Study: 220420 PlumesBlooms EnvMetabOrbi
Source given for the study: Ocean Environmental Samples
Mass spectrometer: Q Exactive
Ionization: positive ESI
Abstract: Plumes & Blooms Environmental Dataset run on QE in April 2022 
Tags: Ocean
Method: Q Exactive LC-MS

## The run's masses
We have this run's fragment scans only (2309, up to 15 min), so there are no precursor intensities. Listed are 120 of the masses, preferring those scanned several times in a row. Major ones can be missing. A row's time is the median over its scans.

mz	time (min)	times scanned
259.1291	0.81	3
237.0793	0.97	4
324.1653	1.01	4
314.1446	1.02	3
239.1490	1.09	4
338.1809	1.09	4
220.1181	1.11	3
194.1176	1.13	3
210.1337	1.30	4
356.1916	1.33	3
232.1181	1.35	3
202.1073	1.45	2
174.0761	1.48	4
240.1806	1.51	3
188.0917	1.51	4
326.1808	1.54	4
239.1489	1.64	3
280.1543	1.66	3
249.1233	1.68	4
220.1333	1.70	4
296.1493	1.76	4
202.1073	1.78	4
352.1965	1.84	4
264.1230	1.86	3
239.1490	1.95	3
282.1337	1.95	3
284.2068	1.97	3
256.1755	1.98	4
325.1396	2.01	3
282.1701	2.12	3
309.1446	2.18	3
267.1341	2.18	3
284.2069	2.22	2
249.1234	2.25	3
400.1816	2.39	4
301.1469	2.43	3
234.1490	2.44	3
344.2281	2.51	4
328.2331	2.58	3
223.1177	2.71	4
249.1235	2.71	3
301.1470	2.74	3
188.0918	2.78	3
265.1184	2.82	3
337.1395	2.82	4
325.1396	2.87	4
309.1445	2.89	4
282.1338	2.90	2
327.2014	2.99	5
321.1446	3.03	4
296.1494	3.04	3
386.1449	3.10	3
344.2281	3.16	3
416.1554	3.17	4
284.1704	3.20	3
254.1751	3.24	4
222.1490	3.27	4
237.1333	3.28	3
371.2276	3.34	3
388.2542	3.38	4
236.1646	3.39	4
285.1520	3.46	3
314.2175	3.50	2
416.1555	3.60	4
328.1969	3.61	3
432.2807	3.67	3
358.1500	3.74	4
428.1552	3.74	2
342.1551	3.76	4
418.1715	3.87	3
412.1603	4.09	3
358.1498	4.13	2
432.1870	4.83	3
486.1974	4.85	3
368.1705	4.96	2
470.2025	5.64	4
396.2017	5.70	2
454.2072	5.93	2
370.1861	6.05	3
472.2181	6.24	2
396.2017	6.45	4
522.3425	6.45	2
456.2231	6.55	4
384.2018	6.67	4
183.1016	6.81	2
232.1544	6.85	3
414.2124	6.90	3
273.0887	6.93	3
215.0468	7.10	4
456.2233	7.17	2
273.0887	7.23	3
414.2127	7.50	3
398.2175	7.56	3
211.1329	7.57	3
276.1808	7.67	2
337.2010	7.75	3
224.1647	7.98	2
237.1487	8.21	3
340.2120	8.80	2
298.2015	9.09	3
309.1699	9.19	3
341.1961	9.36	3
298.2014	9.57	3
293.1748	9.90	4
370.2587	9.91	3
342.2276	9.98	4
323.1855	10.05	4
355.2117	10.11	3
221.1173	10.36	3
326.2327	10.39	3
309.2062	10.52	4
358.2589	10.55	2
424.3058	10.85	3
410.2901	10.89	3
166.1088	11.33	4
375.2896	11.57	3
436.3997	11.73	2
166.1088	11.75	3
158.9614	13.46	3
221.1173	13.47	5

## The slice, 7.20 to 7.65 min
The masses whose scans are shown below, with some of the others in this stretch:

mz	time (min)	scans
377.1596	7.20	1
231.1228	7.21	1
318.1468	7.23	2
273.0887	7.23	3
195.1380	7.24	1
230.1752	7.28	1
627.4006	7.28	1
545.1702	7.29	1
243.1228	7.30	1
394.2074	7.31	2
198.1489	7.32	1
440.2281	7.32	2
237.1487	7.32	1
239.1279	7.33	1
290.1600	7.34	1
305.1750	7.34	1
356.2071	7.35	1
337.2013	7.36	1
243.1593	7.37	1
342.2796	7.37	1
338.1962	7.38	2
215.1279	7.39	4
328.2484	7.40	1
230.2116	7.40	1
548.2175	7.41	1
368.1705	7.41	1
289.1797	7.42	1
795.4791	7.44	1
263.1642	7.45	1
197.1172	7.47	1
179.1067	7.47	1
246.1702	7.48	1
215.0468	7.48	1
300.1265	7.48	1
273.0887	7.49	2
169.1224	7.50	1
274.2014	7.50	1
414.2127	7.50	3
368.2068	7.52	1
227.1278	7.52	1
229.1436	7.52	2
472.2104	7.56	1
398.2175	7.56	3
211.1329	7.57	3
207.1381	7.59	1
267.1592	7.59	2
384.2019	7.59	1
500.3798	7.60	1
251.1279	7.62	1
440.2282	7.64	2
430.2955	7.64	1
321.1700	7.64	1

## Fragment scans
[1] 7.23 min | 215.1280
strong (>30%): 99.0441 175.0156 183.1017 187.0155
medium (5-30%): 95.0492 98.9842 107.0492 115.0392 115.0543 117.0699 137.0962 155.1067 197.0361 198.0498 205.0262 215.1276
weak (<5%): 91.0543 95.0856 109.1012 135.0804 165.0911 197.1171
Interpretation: Composition C11H19O4+; not identified further. A better scan would help confirm this. Much of the strong signal is not assigned to this ion.

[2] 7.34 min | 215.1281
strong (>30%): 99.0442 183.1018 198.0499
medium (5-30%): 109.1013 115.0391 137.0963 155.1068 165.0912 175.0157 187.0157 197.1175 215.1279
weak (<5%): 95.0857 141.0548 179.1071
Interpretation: C11H19O4+; most likely C11H18O4 as [M+H]+. No structure assigned. Class: Keto acids and derivatives.
Annotated peaks: 95.0857 C7H11+; 99.0442 C5H7O2+; 109.1013 C8H13+; 115.0391 C5H7O3+; 137.0963 C9H13O+ loss of C2H6O3; 155.1068 C9H15O2+ loss of C2H4O2; 165.0912 C10H13O2+; 183.1018 C10H15O3+ loss of CH4O; 197.1175 C11H17O3+ loss of H2O; 215.1279 C11H19O4+ (precursor)
Structure candidates for C11H18O4 [M+H]+, most likely first: methyl 4,6-dioxodecanoate, CCCCC(=O)CC(=O)CCC(=O)OC (0.18); methyl 6,9-dioxodecanoate, COC(=O)CCCCC(=O)CCC(C)=O (0.03); other (0.79)

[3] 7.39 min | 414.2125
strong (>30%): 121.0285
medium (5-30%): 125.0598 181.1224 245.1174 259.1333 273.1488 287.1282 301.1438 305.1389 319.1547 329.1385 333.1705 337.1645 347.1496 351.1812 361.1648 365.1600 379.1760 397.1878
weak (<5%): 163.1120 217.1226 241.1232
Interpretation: C20H32NO8+; most likely C20H28O8 as [M+NH4]+. No structure assigned.
Annotated peaks: 121.0285 C7H5O2+; 125.0598 C7H9O2+; 163.1120 C11H15O+; 181.1224 C11H17O2+; 217.1226 C14H17O2+; 273.1488 C17H21O3+; 287.1282 C17H19O4+; 301.1438 C18H21O4+; 305.1389 C17H21O5+; 319.1547 C18H23O5+; 329.1385 C19H21O5+; 333.1705 C19H25O5+; 337.1645 C18H25O6+ loss of C2H7NO2; 347.1496 C19H23O6+; 351.1812 C19H27O6+ loss of CH5NO2; 361.1648 C20H25O6+ loss of 2 H2O + NH3; 365.1600 C19H25O7+; 379.1760 C20H27O7+ loss of H2O + NH3

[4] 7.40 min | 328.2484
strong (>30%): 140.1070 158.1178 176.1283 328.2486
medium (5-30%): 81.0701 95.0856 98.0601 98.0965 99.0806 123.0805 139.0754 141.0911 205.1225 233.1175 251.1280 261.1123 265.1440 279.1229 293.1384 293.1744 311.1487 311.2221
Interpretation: Composition C18H34NO4+; not identified further.
Annotated peaks: 81.0701 C6H9+; 95.0856 C7H11+; 98.0601 C5H8NO+; 98.0965 C6H12N+; 99.0806 C6H11O+; 123.0805 C8H11O+; 139.0754 C8H11O2+; 140.1070 C8H14NO+; 141.0911 C8H13O2+; 158.1178 C8H16NO2+; 176.1283 C8H18NO3+; 311.2221 C18H31O4+ loss of NH3; 328.2486 C18H34NO4+ (precursor)

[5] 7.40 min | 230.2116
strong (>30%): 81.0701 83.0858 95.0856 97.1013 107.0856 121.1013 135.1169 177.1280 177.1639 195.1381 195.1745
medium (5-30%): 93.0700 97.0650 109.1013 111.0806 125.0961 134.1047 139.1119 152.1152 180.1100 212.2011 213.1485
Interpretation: C13H28NO2+; most likely C13H27NO2 as [M+H]+. No structure assigned. Class: Fatty Acyls.
Annotated peaks: 81.0701 C6H9+; 83.0858 C6H11+; 93.0700 C7H9+; 95.0856 C7H11+; 97.0650 C6H9O+; 97.1013 C7H13+; 107.0856 C8H11+; 109.1013 C8H13+; 111.0806 C7H11O+; 121.1013 C9H13+; 125.0961 C8H13O+; 135.1169 C10H15+; 177.1639 C13H21+ loss of 2 H2O + NH3; 195.1745 C13H23O+ loss of H2O + NH3; 212.2011 C13H26NO+ loss of H2O
Structure candidates for C13H27NO2 [M+H]+, most likely first: NC(=O)CCCCCCCCCCCCO (in silico) (0.07); 13-amino-tridecanoic acid, NCCCCCCCCCCCCC(=O)O (0.05); 12-aminotridecanoic acid, CC(N)CCCCCCCCCCC(=O)O (0.05); other (0.83)

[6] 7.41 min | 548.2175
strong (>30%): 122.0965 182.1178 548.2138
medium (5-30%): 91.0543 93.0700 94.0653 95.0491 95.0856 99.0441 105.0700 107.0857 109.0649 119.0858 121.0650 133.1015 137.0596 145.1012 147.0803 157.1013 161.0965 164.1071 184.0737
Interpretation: Ranked ion formulas (unconfirmed): C24H40NO9P2+ 0.72; C20H38NO16+ 0.17. If C24H40NO9P2+: fragments: 184.0737 C5H15NO4P+, 182.1178 C10H16NO2+, 164.1071 C10H14NO+, 161.0965 C11H13O+, 157.1013 C12H13+, 147.0803 C10H11O+, 145.1012 C11H13+, 137.0596 C8H9O2+, 133.1015 C10H13+, 122.0965 C8H12N+, 121.0650 C8H9O+, 119.0858 C9H11+, 109.0649 C7H9O+, 107.0857 C8H11+, 105.0700 C8H9+, 99.0441 C5H7O2+, 95.0856 C7H11+, 95.0491 C6H7O+, 94.0653 C6H8N+, 93.0700 C7H9+, 91.0543 C7H7+.

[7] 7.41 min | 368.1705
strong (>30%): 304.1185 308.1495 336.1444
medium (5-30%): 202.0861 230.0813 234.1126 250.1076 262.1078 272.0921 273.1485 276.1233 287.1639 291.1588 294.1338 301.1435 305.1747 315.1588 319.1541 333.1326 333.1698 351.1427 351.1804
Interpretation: C18H26NO7+; most likely C18H25NO7 as [M+H]+. No structure assigned.
Annotated peaks: 202.0861 C12H12NO2+; 234.1126 C13H16NO3+; 250.1076 C13H16NO4+; 262.1078 C14H16NO4+; 272.0921 C15H14NO4+; 273.1485 C17H21O3+ loss of CH5NO4; 276.1233 C15H18NO4+ loss of C3H8O3; 291.1588 C17H23O4+ loss of CH3NO3; 294.1338 C15H20NO5+ loss of C3H6O2; 304.1185 C16H18NO5+; 308.1495 C16H22NO5+ loss of C2H4O2; 333.1326 C18H21O6+ loss of H2O + NH3; 336.1444 C17H22NO6+ loss of CH4O

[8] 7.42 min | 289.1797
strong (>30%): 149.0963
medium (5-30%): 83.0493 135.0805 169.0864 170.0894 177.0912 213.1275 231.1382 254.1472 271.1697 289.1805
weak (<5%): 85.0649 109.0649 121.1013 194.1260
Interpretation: Composition C18H25O3+; not identified further.
Annotated peaks: 83.0493 C5H7O+; 135.0805 C9H11O+; 149.0963 C10H13O+; 169.0864 C9H13O3+; 177.0912 C11H13O2+; 213.1275 C15H17O+ loss of C3H8O2; 231.1382 C15H19O2+ loss of C3H6O; 271.1697 C18H23O2+ loss of H2O; 289.1805 C18H25O3+ (precursor)

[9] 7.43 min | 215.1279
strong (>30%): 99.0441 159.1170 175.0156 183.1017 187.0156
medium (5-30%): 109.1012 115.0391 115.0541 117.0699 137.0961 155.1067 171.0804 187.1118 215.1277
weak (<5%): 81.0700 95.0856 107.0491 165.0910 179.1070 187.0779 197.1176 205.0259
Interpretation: C11H19O4+; most likely C11H18O4 as [M+H]+. No structure assigned. Class: Keto acids and derivatives.
Annotated peaks: 81.0700 C6H9+; 95.0856 C7H11+; 99.0441 C5H7O2+; 109.1012 C8H13+; 115.0391 C5H7O3+; 115.0541 C9H7+; 117.0699 C9H9+; 137.0961 C9H13O+ loss of C2H6O3; 155.1067 C9H15O2+ loss of C2H4O2; 183.1017 C10H15O3+ loss of CH4O; 197.1176 C11H17O3+ loss of H2O; 215.1277 C11H19O4+ (precursor)
Structure candidates for C11H18O4 [M+H]+, most likely first: methyl 4,6-dioxodecanoate, CCCCC(=O)CC(=O)CCC(=O)OC (0.18); methyl 6,9-dioxodecanoate, COC(=O)CCCCC(=O)CCC(C)=O (0.03); other (0.79)

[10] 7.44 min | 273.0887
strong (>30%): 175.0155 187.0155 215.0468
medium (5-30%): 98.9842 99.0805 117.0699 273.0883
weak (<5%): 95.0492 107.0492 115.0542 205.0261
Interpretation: Best ion formula, uncertain: C12H18O5P+.
Annotated peaks: 98.9842 H4O4P+; 99.0805 C6H11O+; 115.0542 C9H7+; 117.0699 C9H9+; 175.0155 C6H8O4P+ loss of C6H10O; 187.0155 C7H8O4P+ loss of C5H10O; 205.0261 C7H10O5P+ loss of C5H8; 215.0468 C9H12O4P+ loss of C3H6O; 273.0883 C12H18O5P+ (precursor)

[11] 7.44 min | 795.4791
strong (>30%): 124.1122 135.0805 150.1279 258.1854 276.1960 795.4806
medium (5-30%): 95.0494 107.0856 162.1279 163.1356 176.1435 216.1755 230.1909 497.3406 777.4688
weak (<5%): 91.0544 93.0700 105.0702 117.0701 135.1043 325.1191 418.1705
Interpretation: Fragments with one fitting formula: 162.1279 C11H16N+, 150.1279 C10H16N+, 135.0805 C9H11O+, 124.1122 C8H14N+, 107.0856 C8H11+, 95.0494 C6H7O+.

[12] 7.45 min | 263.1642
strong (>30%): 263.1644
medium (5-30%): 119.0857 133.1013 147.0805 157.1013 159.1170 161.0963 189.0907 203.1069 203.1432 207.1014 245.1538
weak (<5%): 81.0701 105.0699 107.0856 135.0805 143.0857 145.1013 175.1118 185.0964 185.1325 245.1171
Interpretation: Composition C16H23O3+; not identified further.
Annotated peaks: 81.0701 C6H9+; 105.0699 C8H9+; 107.0856 C8H11+; 119.0857 C9H11+; 133.1013 C10H13+; 135.0805 C9H11O+; 143.0857 C11H11+; 145.1013 C11H13+; 147.0805 C10H11O+; 157.1013 C12H13+; 159.1170 C12H15+; 161.0963 C11H13O+; 175.1118 C12H15O+ loss of C4H8O2; 185.0964 C13H13O+; 185.1325 C14H17+ loss of C2H6O3; 189.0907 C12H13O2+ loss of C4H10O; 203.1069 C13H15O2+ loss of C3H8O; 203.1432 C14H19O+ loss of C2H4O2; 207.1014 C12H15O3+ loss of C4H8; 245.1538 C16H21O2+ loss of H2O; 263.1644 C16H23O3+ (precursor)

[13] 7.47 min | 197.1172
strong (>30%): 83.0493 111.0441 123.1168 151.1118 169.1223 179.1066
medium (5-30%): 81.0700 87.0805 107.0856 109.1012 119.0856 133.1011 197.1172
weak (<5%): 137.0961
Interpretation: Composition C11H17O3+; not identified further.
Annotated peaks: 81.0700 C6H9+; 83.0493 C5H7O+; 87.0805 C5H11O+; 107.0856 C8H11+ loss of C3H6O3; 109.1012 C8H13+ loss of C3H4O3; 111.0441 C6H7O2+ loss of C5H10O; 119.0856 C9H11+ loss of C2H6O3; 123.1168 C9H15+ loss of C2H2O3; 133.1011 C10H13+ loss of CH2O2 + H2O; 151.1118 C10H15O+ loss of CH2O2; 169.1223 C10H17O2+ loss of CO; 179.1066 C11H15O2+ loss of H2O; 197.1172 C11H17O3+ (precursor)

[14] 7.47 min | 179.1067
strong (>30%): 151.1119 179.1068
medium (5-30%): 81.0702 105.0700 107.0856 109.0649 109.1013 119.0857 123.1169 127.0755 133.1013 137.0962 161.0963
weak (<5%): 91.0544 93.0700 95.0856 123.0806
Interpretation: Composition C11H15O2+; not identified further.
Annotated peaks: 81.0702 C6H9+ loss of C5H6O2; 91.0544 C7H7+ loss of C4H8O2; 93.0700 C7H9+ loss of C4H6O2; 105.0700 C8H9+ loss of C3H6O2; 107.0856 C8H11+ loss of C3H4O2; 109.0649 C7H9O+ loss of C4H6O; 109.1013 C8H13+ loss of C3H2O2; 119.0857 C9H11+ loss of C2H4O2; 123.0806 C8H11O+ loss of C3H4O; 123.1169 C9H15+ loss of C2O2; 127.0755 C7H11O2+ loss of C4H4; 133.1013 C10H13+ loss of CH2O2; 137.0962 C9H13O+ loss of C2H2O; 151.1119 C10H15O+ loss of CO; 161.0963 C11H13O+ loss of H2O; 179.1068 C11H15O2+ (precursor)

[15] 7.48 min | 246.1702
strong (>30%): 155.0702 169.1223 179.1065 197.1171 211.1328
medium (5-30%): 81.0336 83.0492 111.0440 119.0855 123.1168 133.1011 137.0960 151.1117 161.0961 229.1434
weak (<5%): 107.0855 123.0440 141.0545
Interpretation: Composition C12H24NO4+; not identified further.
Annotated peaks: 81.0336 C5H5O+; 83.0492 C5H7O+; 111.0440 C6H7O2+; 119.0855 C9H11+; 123.1168 C9H15+; 133.1011 C10H13+; 137.0960 C9H13O+; 151.1117 C10H15O+; 161.0961 C11H13O+; 169.1223 C10H17O2+ loss of C2H7NO2; 179.1065 C11H15O2+; 197.1171 C11H17O3+; 211.1328 C12H19O3+ loss of H2O + NH3; 229.1434 C12H21O4+ loss of NH3

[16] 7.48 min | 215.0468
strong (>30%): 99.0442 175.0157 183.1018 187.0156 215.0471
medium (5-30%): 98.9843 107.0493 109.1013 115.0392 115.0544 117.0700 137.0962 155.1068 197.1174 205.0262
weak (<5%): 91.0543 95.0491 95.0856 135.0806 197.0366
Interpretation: Composition C9H12O4P+; not identified further. A better scan would help confirm this.

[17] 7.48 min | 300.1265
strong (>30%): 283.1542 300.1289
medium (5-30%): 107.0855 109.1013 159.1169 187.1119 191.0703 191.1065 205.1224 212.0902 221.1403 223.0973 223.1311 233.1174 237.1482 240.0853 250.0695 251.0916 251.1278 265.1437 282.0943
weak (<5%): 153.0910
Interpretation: Probably not a sample metabolite as such: calcium adduct ion, CaC16H22NO2+.

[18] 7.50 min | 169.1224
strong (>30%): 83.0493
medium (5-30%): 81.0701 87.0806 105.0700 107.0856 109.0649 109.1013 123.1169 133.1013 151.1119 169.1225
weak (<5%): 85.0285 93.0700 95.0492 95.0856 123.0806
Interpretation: Composition C10H17O2+; not identified further.
Annotated peaks: 81.0701 C6H9+ loss of C4H8O2; 83.0493 C5H7O+ loss of C5H10O; 87.0806 C5H11O+ loss of C5H6O; 95.0856 C7H11+ loss of C3H6O2; 105.0700 C8H9+; 107.0856 C8H11+ loss of C2H6O2; 109.0649 C7H9O+ loss of C3H8O; 109.1013 C8H13+ loss of C2H4O2; 123.1169 C9H15+ loss of CH2O2; 133.1013 C10H13+ loss of 2 H2O; 151.1119 C10H15O+ loss of H2O; 169.1225 C10H17O2+ (precursor)

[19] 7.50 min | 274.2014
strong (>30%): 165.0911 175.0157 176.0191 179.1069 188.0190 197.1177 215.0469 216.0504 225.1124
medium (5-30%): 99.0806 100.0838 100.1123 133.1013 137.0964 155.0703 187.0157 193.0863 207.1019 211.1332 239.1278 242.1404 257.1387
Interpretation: Best ion formula, uncertain: C14H28NO4+. A better scan would help confirm this. Much of the strong signal is not assigned to this ion.

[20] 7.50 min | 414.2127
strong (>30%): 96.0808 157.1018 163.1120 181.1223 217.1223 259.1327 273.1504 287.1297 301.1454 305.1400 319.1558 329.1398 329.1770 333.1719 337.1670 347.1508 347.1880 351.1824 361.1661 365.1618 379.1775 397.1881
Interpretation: Composition C20H32NO8+; not identified further. A better scan would help confirm this.

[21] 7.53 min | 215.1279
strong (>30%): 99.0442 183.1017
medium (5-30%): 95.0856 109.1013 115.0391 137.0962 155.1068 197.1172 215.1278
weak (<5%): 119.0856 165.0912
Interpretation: Composition C11H19O4+; not identified further. Class: Keto acids and derivatives.
Annotated peaks: 95.0856 C7H11+; 99.0442 C5H7O2+; 109.1013 C8H13+; 115.0391 C5H7O3+; 137.0962 C9H13O+ loss of C2H6O3; 155.1068 C9H15O2+ loss of C2H4O2; 183.1017 C10H15O3+ loss of CH4O; 197.1172 C11H17O3+ loss of H2O; 215.1278 C11H19O4+ (precursor)

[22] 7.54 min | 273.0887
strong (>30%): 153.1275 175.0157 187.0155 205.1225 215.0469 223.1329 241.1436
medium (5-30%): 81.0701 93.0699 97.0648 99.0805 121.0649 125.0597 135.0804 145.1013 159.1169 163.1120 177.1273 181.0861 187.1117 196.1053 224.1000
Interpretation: Best ion formula, uncertain: C12H18O5P+. A better scan would help confirm this.
Annotated peaks: 81.0701 C6H9+; 93.0699 C7H9+; 97.0648 C6H9O+; 99.0805 C6H11O+; 121.0649 C8H9O+; 125.0597 C7H9O2+; 135.0804 C9H11O+; 145.1013 C11H13+; 153.1275 C10H17O+; 163.1120 C11H15O+; 175.0157 C6H8O4P+ loss of C6H10O; 177.1273 C12H17O+ loss of HO4P; 187.0155 C7H8O4P+ loss of C5H10O; 215.0469 C9H12O4P+ loss of C3H6O

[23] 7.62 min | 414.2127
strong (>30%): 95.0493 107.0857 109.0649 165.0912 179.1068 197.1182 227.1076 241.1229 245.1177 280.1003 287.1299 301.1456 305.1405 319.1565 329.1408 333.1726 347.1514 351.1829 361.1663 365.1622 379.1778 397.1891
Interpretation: Composition C20H32NO8+; not identified further. A better scan would help confirm this.

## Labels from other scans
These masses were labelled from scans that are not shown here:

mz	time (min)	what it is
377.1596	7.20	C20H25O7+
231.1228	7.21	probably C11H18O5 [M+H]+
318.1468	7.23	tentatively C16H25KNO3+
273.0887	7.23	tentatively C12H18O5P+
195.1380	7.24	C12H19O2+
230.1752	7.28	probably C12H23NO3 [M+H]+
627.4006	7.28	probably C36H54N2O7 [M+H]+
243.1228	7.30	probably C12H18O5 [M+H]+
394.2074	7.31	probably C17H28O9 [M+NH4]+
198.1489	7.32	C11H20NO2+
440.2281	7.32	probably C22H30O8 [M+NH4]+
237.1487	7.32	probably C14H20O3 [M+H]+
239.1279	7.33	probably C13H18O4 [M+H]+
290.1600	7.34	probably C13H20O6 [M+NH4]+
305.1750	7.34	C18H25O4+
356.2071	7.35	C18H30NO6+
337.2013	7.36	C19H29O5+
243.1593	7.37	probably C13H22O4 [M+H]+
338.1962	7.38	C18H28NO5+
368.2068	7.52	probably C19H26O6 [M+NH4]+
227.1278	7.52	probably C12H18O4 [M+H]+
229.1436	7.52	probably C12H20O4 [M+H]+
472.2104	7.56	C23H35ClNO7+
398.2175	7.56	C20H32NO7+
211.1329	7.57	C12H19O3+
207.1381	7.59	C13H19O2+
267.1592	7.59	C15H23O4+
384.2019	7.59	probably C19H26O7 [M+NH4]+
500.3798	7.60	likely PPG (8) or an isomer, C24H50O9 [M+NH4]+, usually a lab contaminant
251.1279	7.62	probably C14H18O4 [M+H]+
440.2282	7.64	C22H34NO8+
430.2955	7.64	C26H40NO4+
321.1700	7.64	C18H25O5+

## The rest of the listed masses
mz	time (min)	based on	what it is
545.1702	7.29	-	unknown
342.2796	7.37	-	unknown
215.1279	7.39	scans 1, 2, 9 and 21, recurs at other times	probably C11H18O4 [M+H]+ (perhaps background, or a peak's tail)
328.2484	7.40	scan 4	C18H34NO4+
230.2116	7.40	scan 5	probably C13H27NO2 [M+H]+
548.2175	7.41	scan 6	unknown
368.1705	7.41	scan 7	probably C18H25NO7 [M+H]+
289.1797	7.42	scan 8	C18H25O3+
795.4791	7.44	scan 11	unknown
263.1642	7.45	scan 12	C16H23O3+
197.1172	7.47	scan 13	C11H17O3+
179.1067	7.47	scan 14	C11H15O2+
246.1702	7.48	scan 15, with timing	probably [M+NH4]+ of the molecule that gives 229.1436 (C12H20O4)
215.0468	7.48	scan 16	probably C9H12O4P+
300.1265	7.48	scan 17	probably a calcium adduct ion
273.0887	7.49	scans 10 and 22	tentatively C12H18O5P+
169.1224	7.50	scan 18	C10H17O2+
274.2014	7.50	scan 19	tentatively C14H28NO4+ (the spectrum may be mixed)
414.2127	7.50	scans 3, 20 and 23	probably C20H28O8 [M+NH4]+

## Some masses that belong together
- At 7.52 min, 2 masses probably come from one molecule, C12H20O4: 229.1436 [M+H]+ and 246.1702 [M+NH4]+.